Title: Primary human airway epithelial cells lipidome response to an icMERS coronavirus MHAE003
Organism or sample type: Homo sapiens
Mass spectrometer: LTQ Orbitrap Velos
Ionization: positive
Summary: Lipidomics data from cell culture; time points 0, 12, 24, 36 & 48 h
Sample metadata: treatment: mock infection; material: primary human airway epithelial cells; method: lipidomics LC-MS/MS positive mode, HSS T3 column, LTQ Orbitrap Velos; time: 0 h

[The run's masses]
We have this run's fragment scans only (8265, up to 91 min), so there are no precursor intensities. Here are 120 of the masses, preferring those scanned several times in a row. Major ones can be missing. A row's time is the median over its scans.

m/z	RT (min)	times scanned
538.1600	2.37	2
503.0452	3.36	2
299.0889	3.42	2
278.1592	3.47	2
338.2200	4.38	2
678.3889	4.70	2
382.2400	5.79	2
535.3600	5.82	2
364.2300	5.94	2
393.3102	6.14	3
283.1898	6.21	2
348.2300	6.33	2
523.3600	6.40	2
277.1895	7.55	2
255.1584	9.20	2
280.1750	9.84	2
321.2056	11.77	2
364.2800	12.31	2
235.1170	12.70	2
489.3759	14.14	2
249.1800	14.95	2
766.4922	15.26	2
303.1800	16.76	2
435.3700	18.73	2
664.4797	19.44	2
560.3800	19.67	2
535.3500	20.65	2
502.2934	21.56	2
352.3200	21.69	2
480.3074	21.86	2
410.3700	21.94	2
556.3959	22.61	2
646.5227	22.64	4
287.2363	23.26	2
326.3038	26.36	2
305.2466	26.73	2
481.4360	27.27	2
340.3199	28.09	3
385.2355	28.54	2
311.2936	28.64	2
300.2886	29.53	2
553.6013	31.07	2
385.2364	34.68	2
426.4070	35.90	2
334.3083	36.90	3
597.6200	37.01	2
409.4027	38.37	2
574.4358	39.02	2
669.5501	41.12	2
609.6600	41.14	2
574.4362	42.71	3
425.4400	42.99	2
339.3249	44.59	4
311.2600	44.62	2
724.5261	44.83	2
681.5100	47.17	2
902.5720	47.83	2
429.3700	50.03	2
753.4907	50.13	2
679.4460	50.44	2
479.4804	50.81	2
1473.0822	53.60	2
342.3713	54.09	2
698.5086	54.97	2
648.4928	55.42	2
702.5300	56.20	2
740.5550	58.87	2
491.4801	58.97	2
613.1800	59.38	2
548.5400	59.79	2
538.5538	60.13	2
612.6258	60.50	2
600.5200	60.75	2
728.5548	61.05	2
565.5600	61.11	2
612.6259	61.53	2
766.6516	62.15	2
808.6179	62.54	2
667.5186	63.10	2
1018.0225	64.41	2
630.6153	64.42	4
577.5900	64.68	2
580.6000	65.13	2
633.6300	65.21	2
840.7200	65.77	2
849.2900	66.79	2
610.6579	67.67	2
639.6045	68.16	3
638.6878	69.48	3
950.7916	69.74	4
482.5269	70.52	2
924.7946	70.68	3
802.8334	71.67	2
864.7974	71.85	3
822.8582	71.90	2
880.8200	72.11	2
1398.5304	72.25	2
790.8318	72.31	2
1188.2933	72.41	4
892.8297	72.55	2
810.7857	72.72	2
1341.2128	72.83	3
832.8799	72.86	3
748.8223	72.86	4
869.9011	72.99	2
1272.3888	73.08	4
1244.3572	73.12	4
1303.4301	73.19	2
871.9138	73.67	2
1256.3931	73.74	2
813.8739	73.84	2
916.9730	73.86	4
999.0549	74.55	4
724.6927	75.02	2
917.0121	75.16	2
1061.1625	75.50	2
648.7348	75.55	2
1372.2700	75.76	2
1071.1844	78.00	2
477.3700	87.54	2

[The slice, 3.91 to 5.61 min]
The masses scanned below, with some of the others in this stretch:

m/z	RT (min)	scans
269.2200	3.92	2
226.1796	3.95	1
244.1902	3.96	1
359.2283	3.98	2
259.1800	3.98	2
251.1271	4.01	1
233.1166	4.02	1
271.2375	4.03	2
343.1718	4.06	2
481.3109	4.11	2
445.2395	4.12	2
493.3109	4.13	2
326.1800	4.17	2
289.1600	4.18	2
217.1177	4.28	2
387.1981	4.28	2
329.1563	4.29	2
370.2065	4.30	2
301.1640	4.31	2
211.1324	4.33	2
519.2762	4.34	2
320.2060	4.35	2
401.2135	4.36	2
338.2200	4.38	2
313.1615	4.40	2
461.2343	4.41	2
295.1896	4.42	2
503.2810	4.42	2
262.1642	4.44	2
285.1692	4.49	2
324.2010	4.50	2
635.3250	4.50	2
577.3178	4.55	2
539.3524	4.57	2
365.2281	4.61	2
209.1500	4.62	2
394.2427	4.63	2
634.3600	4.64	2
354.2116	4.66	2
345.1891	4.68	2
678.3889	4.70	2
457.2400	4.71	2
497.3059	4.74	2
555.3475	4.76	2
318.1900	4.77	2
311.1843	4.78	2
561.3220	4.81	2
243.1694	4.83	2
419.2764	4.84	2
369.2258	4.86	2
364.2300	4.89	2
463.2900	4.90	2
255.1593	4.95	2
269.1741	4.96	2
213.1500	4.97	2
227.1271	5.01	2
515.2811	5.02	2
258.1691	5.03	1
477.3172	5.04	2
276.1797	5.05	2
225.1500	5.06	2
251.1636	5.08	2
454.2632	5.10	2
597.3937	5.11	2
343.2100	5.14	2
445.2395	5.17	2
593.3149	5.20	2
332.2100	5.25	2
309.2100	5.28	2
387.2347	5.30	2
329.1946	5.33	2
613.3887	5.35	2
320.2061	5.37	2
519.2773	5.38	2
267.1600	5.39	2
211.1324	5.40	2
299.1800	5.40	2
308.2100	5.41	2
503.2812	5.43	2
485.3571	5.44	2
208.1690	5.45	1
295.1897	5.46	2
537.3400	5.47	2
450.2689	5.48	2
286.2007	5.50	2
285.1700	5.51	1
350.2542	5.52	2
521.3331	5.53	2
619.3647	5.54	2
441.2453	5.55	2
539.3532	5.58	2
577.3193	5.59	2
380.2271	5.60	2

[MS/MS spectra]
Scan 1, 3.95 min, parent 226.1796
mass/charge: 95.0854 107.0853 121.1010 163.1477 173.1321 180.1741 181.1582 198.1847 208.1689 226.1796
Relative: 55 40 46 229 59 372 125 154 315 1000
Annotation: Composition C13H24NO2+; not identified further.
Fragment ions:
m/z 95.0854 C7H11+
m/z 107.0853 C8H11+
m/z 121.1010 C9H13+
m/z 163.1477 C12H19+ (CH5NO2 lost)
m/z 173.1321 C13H17+ (2 H2O + NH3 lost)
m/z 180.1741 C12H22N+ (CH2O2 lost)
m/z 181.1582 C12H21O+ (CH3NO lost)
m/z 198.1847 C12H24NO+ (CO lost)
m/z 208.1689 C13H22NO+ (H2O lost)
m/z 226.1796 precursor

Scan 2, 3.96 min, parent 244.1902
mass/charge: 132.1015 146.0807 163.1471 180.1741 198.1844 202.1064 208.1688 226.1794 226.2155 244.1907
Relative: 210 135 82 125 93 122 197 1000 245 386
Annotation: C13H26NO3+; most likely C13H25NO3 as [M+H]+. No structure assigned.
Fragment ions:
m/z 132.1015 C6H14NO2+
m/z 146.0807 C6H12NO3+ (C7H14 lost)
m/z 163.1471 C12H19+
m/z 180.1741 C12H22N+ (CH2O2 + H2O lost)
m/z 198.1844 C12H24NO+ (CH2O2 lost)
m/z 208.1688 C13H22NO+ (2 H2O lost)
m/z 226.1794 C13H24NO2+ (H2O lost)
m/z 244.1907 precursor

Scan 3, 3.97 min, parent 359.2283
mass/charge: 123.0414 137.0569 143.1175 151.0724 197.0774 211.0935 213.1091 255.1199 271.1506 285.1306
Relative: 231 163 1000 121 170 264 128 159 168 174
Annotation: Unknown.

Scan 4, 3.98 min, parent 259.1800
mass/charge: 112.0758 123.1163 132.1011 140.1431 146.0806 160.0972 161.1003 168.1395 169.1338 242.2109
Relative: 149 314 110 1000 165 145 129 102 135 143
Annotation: Ion formula probably C16H23N2O+.
Fragment ions:
m/z 112.0758 C6H10NO+
m/z 123.1163 C9H15+
m/z 140.1431 C9H18N+
m/z 169.1338 C9H17N2O+ (C7H6 lost)

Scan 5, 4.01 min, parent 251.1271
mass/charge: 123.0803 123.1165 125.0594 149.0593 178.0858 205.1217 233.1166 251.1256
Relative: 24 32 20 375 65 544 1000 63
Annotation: C14H19O4+; most likely C14H18O4 as [M+H]+. No structure assigned. Class: Organooxygen compounds.
Fragment ions:
m/z 149.0593 C9H9O2+
m/z 205.1217 C13H17O2+ (CH2O2 lost)
m/z 233.1166 C14H17O3+ (H2O lost)
m/z 251.1256 precursor
Chance of each structure for C14H18O4 [M+H]+:
22% 5-(4-ethoxyphenyl)-3-methyl-5-oxopentanoic acid, CCOc1ccc(C(=O)CC(C)CC(=O)O)cc1
17% 6-(4-ethoxyphenyl)-6-oxohexanoic acid, CCOc1ccc(C(=O)CCCCC(=O)O)cc1
61% not listed

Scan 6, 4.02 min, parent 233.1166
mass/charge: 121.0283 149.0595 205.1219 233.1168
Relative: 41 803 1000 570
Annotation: Appears at about the same time as scan 5, and the two masses fit one molecule, C14H18O4, as [M+H]+ there and [M+H-H2O]+ here. That would make the ion C14H17O3+.
Fragment ions:
m/z 121.0283 C7H5O2+
m/z 149.0595 C9H9O2+ (C5H8O lost)
m/z 205.1219 C13H17O2+ (CO lost)
m/z 233.1168 precursor

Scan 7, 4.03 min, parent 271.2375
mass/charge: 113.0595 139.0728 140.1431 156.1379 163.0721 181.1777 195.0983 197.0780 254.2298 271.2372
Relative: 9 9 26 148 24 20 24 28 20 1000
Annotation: Tentative formulas, best first: C15H31N2O2+ 0.09. By mass alone: 140.1431 C9H18N+.

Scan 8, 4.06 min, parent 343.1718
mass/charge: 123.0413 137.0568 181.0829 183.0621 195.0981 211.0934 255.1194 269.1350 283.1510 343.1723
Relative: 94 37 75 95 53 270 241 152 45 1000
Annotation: Tentative formulas, best first: C15H28NaO7+ 0.23. Precursor loses C2H4O2 to 283.1510.

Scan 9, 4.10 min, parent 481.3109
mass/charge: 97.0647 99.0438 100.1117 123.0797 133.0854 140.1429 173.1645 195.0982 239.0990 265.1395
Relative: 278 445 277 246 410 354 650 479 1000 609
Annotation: By mass alone: 140.1429 C9H18N+, 100.1117 C6H14N+.

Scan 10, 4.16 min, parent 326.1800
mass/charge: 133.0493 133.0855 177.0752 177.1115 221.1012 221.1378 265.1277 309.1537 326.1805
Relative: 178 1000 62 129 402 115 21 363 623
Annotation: [M+NH4]+ of C13H24O8; best candidate, uncertain: 1,3,6,9,12,15,18-heptaoxacycloicosan-2-one, O=C1OCCOCCOCCOCCOCCOCCO1.
Fragment ions:
m/z 133.0493 C5H9O4+
m/z 133.0855 C6H13O3+
m/z 177.0752 C7H13O5+
m/z 177.1115 C8H17O4+
m/z 221.1012 C9H17O6+
m/z 221.1378 C10H21O5+
m/z 309.1537 C13H25O8+ (NH3 lost)
m/z 326.1805 precursor
Chance of each structure for C13H24O8 [M+NH4]+:
70% 1,3,6,9,12,15,18-heptaoxacycloicosan-2-one, O=C1OCCOCCOCCOCCOCCOCCO1
5% 1,4,7,10,13,16-hexaoxacyclooctadecane-2-carboxylic acid, O=C(O)C1COCCOCCOCCOCCOCCO1
25% not listed

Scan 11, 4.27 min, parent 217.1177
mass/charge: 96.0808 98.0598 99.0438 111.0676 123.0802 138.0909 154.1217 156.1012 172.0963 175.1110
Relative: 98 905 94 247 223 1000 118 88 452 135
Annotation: Tentative formulas, best first: C9H17N2O4+ 0.29. Precursor loses CH3NO to 172.0963. By mass alone: 96.0808 C6H10N+.

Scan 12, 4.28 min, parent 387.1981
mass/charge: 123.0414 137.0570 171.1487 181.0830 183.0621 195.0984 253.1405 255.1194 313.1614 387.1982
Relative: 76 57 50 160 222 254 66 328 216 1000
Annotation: C17H32NaO8+; most likely C17H32O8 as [M+Na]+. No structure assigned.
Fragment ions:
m/z 123.0414 C5H8NaO2+
m/z 137.0570 C6H10NaO2+
m/z 181.0830 C8H14NaO3+
m/z 183.0621 C7H12NaO4+
m/z 195.0984 C9H16NaO3+
m/z 253.1405 C12H22NaO4+
m/z 255.1194 C11H20NaO5+
m/z 313.1614 C14H26NaO6+ (C3H6O2 lost)
m/z 387.1982 precursor

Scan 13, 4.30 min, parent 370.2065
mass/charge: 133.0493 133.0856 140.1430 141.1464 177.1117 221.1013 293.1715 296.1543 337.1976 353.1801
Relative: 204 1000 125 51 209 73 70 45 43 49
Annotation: By mass alone: 140.1430 C9H18N+.

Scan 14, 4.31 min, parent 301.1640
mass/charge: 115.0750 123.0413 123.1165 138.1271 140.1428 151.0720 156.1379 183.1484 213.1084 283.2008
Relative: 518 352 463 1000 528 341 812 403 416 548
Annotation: By mass alone: 140.1428 C9H18N+, 138.1271 C9H16N+, 123.1165 C9H15+.

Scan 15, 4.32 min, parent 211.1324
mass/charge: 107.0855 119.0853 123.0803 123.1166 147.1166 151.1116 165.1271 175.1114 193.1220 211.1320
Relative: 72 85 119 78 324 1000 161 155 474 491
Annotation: C12H19O3+; most likely C12H18O3 as [M+H]+. No structure assigned.
Fragment ions:
m/z 107.0855 C8H11+
m/z 119.0853 C9H11+ (C3H8O3 lost)
m/z 123.0803 C8H11O+ (C4H8O2 lost)
m/z 123.1166 C9H15+ (C3H4O3 lost)
m/z 147.1166 C11H15+ (CH2O2 + H2O lost)
m/z 151.1116 C10H15O+ (C2H4O2 lost)
m/z 165.1271 C11H17O+ (CH2O2 lost)
m/z 175.1114 C12H15O+ (2 H2O lost)
m/z 193.1220 C12H17O2+ (H2O lost)
m/z 211.1320 precursor

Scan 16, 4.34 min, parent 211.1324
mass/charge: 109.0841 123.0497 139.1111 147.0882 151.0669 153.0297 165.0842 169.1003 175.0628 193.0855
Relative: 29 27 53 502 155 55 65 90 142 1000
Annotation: Composition C12H19O3+; not identified further. This scan alone may not settle the call. Some main peaks are unassigned, so the spectrum may be mixed.

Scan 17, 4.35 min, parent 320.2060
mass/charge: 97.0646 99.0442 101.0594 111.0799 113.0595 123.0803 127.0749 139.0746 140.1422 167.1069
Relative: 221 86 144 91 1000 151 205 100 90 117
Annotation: C15H30NO6+; most likely C15H26O6 as [M+NH4]+. No structure assigned.
Fragment ions:
m/z 97.0646 C6H9O+
m/z 99.0442 C5H7O2+
m/z 101.0594 C5H9O2+
m/z 111.0799 C7H11O+
m/z 113.0595 C6H9O2+
m/z 123.0803 C8H11O+
m/z 127.0749 C7H11O2+
m/z 139.0746 C8H11O2+
m/z 167.1069 C10H15O2+
Chance of each structure for C15H26O6 [M+NH4]+:
10% CC1(C)OCC(C2OC(C)(C)OC2C2COC(C)(C)O2)O1
90% not listed

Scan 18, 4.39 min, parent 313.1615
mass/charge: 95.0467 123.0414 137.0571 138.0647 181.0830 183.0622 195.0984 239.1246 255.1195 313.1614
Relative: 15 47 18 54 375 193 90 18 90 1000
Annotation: C14H26NaO6+; most likely C14H26O6 as [M+Na]+. No structure assigned.
Fragment ions:
m/z 95.0467 C4H8NaO+
m/z 123.0414 C5H8NaO2+
m/z 137.0571 C6H10NaO2+
m/z 181.0830 C8H14NaO3+
m/z 183.0622 C7H12NaO4+
m/z 195.0984 C9H16NaO3+
m/z 239.1246 C11H20NaO4+ (C3H6O2 lost)
m/z 255.1195 C11H20NaO5+ (C3H6O lost)
m/z 313.1614 precursor

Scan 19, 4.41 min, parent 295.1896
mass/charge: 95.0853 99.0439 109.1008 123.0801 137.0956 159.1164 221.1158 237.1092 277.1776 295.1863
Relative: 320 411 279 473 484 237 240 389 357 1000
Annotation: C17H27O4+; most likely C17H26O4 as [M+H]+. No structure assigned.
Fragment ions:
m/z 95.0853 C7H11+
m/z 99.0439 C5H7O2+
m/z 109.1008 C8H13+
m/z 123.0801 C8H11O+
m/z 137.0956 C9H13O+
m/z 159.1164 C12H15+
m/z 221.1158 C13H17O3+ (C4H10O lost)
m/z 277.1776 C17H25O3+ (H2O lost)
m/z 295.1863 precursor

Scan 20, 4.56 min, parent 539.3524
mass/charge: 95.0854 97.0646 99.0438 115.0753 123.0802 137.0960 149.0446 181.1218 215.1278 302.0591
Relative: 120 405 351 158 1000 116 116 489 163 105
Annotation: Tentative formulas, best first: C25H51N2O10+ 0.12. By mass alone: 137.0960 C9H13O+, 95.0854 C7H11+.

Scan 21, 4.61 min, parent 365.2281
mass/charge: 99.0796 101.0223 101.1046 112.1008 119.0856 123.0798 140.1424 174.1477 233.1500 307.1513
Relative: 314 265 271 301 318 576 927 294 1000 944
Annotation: Tentative formulas, best first: C16H33N2O7+ 0.09. By mass alone: 140.1424 C9H18N+, 119.0856 C9H11+, 101.0223 C4H5O3+.

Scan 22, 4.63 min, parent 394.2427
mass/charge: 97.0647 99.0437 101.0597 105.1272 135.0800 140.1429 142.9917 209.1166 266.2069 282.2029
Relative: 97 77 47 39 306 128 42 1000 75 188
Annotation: By mass alone: 140.1429 C9H18N+.

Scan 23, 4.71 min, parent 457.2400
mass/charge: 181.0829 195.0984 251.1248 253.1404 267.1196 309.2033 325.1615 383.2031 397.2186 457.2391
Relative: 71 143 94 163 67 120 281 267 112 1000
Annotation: C21H38NaO9+; most likely C21H38O9 as [M+Na]+. No structure assigned.
Fragment ions:
m/z 181.0829 C8H14NaO3+
m/z 195.0984 C9H16NaO3+
m/z 251.1248 C12H20NaO4+
m/z 253.1404 C12H22NaO4+
m/z 267.1196 C12H20NaO5+
m/z 309.2033 C16H30NaO4+
m/z 325.1615 C15H26NaO6+
m/z 383.2031 C18H32NaO7+ (C3H6O2 lost)
m/z 397.2186 C19H34NaO7+ (C2H4O2 lost)
m/z 457.2391 precursor

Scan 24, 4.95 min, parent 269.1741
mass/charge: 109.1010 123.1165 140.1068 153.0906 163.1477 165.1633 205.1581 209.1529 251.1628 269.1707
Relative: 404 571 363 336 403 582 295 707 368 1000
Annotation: Composition C15H25O4+; not identified further.
Fragment ions:
m/z 109.1010 C8H13+
m/z 123.1165 C9H15+
m/z 153.0906 C9H13O2+
m/z 163.1477 C12H19+
m/z 165.1633 C12H21+
m/z 205.1581 C14H21O+ (CH2O2 + H2O lost)
m/z 209.1529 C13H21O2+ (C2H4O2 lost)
m/z 251.1628 C15H23O3+ (H2O lost)

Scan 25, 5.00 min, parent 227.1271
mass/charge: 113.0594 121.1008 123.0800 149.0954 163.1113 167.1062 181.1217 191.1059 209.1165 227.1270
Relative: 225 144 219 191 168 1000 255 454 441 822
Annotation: C12H19O4+; most likely C12H18O4 as [M+H]+. No structure assigned.
Fragment ions:
m/z 113.0594 C6H9O2+
m/z 121.1008 C9H13+
m/z 123.0800 C8H11O+
m/z 149.0954 C10H13O+ (C2H6O3 lost)
m/z 163.1113 C11H15O+ (CH2O2 + H2O lost)
m/z 167.1062 C10H15O2+ (C2H4O2 lost)
m/z 181.1217 C11H17O2+ (CH2O2 lost)
m/z 191.1059 C12H15O2+ (2 H2O lost)
m/z 209.1165 C12H17O3+ (H2O lost)
m/z 227.1270 precursor

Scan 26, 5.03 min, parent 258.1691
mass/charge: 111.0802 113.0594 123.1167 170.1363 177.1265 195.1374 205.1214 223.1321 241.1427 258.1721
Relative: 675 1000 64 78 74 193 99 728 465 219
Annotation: Composition C13H24NO4+; not identified further.
Fragment ions:
m/z 111.0802 C7H11O+
m/z 113.0594 C6H9O2+
m/z 123.1167 C9H15+
m/z 177.1265 C12H17O+
m/z 195.1374 C12H19O2+ (CH5NO2 lost)
m/z 205.1214 C13H17O2+ (2 H2O + NH3 lost)
m/z 223.1321 C13H19O3+ (H2O + NH3 lost)
m/z 241.1427 C13H21O4+ (NH3 lost)
m/z 258.1721 precursor

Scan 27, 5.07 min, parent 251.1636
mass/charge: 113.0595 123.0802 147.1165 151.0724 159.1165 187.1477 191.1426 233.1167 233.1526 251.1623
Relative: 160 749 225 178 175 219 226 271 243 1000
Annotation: C15H23O3+; most likely C15H22O3 as [M+H]+. No structure assigned.
Fragment ions:
m/z 113.0595 C6H9O2+
m/z 123.0802 C8H11O+
m/z 147.1165 C11H15+
m/z 159.1165 C12H15+ (C3H8O3 lost)
m/z 187.1477 C14H19+ (CH2O2 + H2O lost)
m/z 191.1426 C13H19O+ (C2H4O2 lost)
m/z 233.1526 C15H21O2+ (H2O lost)
m/z 251.1623 precursor

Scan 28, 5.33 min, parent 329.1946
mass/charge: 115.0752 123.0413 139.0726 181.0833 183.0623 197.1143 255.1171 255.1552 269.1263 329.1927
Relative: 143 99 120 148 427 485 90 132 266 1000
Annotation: Not annotated.

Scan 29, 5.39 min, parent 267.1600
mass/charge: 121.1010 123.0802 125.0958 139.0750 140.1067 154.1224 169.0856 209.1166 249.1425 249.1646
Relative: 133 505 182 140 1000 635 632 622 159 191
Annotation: By mass alone: 121.1010 C9H13+.

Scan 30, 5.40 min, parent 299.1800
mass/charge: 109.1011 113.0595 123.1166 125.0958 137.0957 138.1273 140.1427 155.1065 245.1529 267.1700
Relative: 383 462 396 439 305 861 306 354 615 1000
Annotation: By mass alone: 140.1427 C9H18N+, 138.1273 C9H16N+, 123.1166 C9H15+, 109.1011 C8H13+.

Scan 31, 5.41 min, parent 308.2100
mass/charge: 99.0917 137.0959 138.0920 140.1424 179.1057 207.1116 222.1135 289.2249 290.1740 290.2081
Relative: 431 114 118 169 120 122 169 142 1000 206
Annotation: By mass alone: 140.1424 C9H18N+, 99.0917 C5H11N2+.

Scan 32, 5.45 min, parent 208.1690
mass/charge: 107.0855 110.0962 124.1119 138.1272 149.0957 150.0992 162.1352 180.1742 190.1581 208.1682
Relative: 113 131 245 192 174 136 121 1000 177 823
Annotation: Composition C13H22NO+; not identified further.
Fragment ions:
m/z 107.0855 C8H11+
m/z 110.0962 C7H12N+ (C6H10O lost)
m/z 124.1119 C8H14N+ (C5H8O lost)
m/z 138.1272 C9H16N+ (C4H6O lost)
m/z 149.0957 C10H13O+ (C3H9N lost)
m/z 180.1742 C12H22N+ (CO lost)
m/z 190.1581 C13H20N+ (H2O lost)
m/z 208.1682 precursor

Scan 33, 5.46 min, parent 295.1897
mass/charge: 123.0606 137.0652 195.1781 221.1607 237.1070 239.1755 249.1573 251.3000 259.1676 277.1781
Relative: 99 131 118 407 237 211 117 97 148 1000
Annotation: Composition C17H27O4+; not identified further. Some main peaks are unassigned, so the spectrum may be mixed.

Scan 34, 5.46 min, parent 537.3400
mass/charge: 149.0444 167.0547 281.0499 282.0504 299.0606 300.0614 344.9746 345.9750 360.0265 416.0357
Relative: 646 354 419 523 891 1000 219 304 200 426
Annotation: Unassigned.

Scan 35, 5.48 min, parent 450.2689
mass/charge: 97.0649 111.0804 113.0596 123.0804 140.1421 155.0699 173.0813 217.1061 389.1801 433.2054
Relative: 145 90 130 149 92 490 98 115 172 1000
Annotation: By mass alone: 140.1421 C9H18N+, 111.0804 C7H11O+, 97.0649 C6H9O+.

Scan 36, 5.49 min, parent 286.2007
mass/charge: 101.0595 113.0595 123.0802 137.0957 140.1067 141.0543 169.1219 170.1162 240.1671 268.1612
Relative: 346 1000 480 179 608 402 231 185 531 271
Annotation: Ion formula probably C15H28NO4+. This scan alone may not settle the call.
Fragment ions:
m/z 101.0595 C5H9O2+
m/z 113.0595 C6H9O2+
m/z 123.0802 C8H11O+
m/z 137.0957 C9H13O+
m/z 140.1067 C8H14NO+
m/z 141.0543 C7H9O3+
m/z 169.1219 C10H17O2+
m/z 170.1162 C9H16NO2+

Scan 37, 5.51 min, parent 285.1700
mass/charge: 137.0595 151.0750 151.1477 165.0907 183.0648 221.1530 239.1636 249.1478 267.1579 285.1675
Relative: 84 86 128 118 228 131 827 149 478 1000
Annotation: Composition C15H25O5+; not identified further.
Fragment ions:
m/z 137.0595 C8H9O2+
m/z 151.0750 C9H11O2+
m/z 151.1477 C11H19+
m/z 165.0907 C10H13O2+
m/z 183.0648 C9H11O4+
m/z 221.1530 C14H21O2+ (CH2O2 + H2O lost)
m/z 239.1636 C14H23O3+ (CH2O2 lost)
m/z 249.1478 C15H21O3+ (2 H2O lost)
m/z 267.1579 C15H23O4+ (H2O lost)
m/z 285.1675 precursor

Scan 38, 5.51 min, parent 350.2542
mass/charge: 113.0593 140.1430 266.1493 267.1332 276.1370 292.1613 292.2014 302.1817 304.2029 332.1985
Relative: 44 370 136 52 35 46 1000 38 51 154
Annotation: By mass alone: 140.1430 C9H18N+.

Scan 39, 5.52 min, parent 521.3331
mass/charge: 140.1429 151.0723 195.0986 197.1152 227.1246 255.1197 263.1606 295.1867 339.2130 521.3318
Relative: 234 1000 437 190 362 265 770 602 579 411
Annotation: By mass alone: 140.1429 C9H18N+.

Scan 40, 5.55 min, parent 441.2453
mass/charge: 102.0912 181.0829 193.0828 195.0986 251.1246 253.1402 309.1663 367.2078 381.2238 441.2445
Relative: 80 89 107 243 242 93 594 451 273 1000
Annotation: C21H38NaO8+; most likely C21H38O8 as [M+Na]+. No structure assigned.
Fragment ions:
m/z 181.0829 C8H14NaO3+
m/z 193.0828 C9H14NaO3+
m/z 195.0986 C9H16NaO3+
m/z 251.1246 C12H20NaO4+
m/z 253.1402 C12H22NaO4+
m/z 309.1663 C15H26NaO5+
m/z 367.2078 C18H32NaO6+ (C3H6O2 lost)
m/z 381.2238 C19H34NaO6+ (C2H4O2 lost)
m/z 441.2445 precursor

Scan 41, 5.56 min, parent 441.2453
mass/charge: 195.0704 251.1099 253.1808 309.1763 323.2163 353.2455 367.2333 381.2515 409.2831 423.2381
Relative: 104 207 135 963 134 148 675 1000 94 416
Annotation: Composition C21H38NaO8+; not identified further. This scan alone may not settle the call.

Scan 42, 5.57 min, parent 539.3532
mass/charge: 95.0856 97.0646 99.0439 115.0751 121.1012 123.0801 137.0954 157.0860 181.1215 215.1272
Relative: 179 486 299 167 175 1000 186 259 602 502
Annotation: Ion formula probably C28H52NaO8+. This scan alone may not settle the call.
Fragment ions:
m/z 95.0856 C7H11+
m/z 97.0646 C6H9O+
m/z 99.0439 C5H7O2+
m/z 115.0751 C6H11O2+
m/z 121.1012 C9H13+
m/z 123.0801 C8H11O+
m/z 137.0954 C9H13O+
m/z 157.0860 C8H13O3+
m/z 181.1215 C11H17O2+
m/z 215.1272 C11H19O4+

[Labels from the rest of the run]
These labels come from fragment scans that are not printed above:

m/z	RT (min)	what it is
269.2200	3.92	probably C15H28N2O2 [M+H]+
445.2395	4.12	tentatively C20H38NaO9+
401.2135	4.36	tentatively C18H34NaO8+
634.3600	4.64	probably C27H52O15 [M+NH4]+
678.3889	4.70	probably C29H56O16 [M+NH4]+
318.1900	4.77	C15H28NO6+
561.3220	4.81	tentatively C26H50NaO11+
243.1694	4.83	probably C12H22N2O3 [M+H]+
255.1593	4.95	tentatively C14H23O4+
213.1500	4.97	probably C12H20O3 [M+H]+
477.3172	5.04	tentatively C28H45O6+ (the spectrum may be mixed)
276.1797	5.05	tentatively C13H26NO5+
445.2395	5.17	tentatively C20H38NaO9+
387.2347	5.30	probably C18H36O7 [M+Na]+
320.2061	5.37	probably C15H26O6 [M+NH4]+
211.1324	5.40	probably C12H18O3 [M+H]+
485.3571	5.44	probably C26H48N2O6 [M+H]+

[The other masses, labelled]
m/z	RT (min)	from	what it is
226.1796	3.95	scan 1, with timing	probably [M+H-H2O]+ of the molecule that gives 244.1902 (C13H25NO3)
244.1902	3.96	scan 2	probably C13H25NO3 [M+H]+
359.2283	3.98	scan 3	not assigned
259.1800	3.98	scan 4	tentatively C16H23N2O+
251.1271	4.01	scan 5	probably C14H18O4 [M+H]+
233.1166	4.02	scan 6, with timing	probably [M+H-H2O]+ of the molecule that gives 251.1271 (C14H18O4)
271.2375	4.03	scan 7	not assigned
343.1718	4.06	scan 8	not assigned
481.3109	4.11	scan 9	not assigned
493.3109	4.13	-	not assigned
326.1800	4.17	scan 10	tentatively 1,3,6,9,12,15,18-heptaoxacycloicosan-2-one, C13H24O8 [M+NH4]+, usually a lab contaminant
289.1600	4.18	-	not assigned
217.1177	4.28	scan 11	not assigned
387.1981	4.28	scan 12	probably C17H32O8 [M+Na]+
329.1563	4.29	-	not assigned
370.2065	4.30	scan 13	not assigned
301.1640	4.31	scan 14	not assigned
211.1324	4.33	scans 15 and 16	probably C12H18O3 [M+H]+
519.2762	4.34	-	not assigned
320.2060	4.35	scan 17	probably C15H26O6 [M+NH4]+
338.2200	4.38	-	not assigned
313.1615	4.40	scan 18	probably C14H26O6 [M+Na]+
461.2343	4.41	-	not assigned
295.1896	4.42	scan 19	probably C17H26O4 [M+H]+
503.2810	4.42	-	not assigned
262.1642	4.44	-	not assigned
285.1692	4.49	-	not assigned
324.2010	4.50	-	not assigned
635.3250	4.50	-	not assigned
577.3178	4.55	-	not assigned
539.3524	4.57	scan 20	not assigned
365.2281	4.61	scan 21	not assigned
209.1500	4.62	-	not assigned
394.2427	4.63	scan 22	not assigned
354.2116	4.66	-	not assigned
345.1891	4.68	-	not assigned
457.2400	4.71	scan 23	probably C21H38O9 [M+Na]+
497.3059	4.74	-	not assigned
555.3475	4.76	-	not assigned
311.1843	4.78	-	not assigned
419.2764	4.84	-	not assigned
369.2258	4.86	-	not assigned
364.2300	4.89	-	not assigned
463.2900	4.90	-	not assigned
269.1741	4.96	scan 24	C15H25O4+
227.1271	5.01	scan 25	probably C12H18O4 [M+H]+
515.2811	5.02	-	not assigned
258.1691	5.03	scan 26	C13H24NO4+
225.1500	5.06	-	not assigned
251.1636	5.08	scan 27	probably C15H22O3 [M+H]+
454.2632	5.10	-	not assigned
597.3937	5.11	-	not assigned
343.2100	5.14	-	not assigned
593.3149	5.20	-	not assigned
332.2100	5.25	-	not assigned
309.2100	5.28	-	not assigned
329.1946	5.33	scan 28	not assigned
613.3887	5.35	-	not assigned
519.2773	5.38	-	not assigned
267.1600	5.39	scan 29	not assigned
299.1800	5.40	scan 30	not assigned
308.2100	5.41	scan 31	not assigned
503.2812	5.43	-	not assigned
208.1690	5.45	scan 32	C13H22NO+
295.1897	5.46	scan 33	probably C17H27O4+ (the spectrum may be mixed)
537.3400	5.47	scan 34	not assigned
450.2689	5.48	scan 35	not assigned
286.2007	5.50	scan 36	tentatively C15H28NO4+
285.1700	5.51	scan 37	C15H25O5+
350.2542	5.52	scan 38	not assigned
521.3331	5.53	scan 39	not assigned
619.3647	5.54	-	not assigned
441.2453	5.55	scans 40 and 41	probably C21H38O8 [M+Na]+
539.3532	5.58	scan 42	tentatively C28H52NaO8+
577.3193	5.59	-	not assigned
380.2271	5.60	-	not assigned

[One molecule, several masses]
- At 3.96 min, 2 masses probably come from one molecule, C13H25NO3: 244.1902 [M+H]+ and 226.1796 [M+H-H2O]+.
- At 4.01 min, 2 masses probably come from one molecule, C14H18O4: 251.1271 [M+H]+ and 233.1166 [M+H-H2O]+.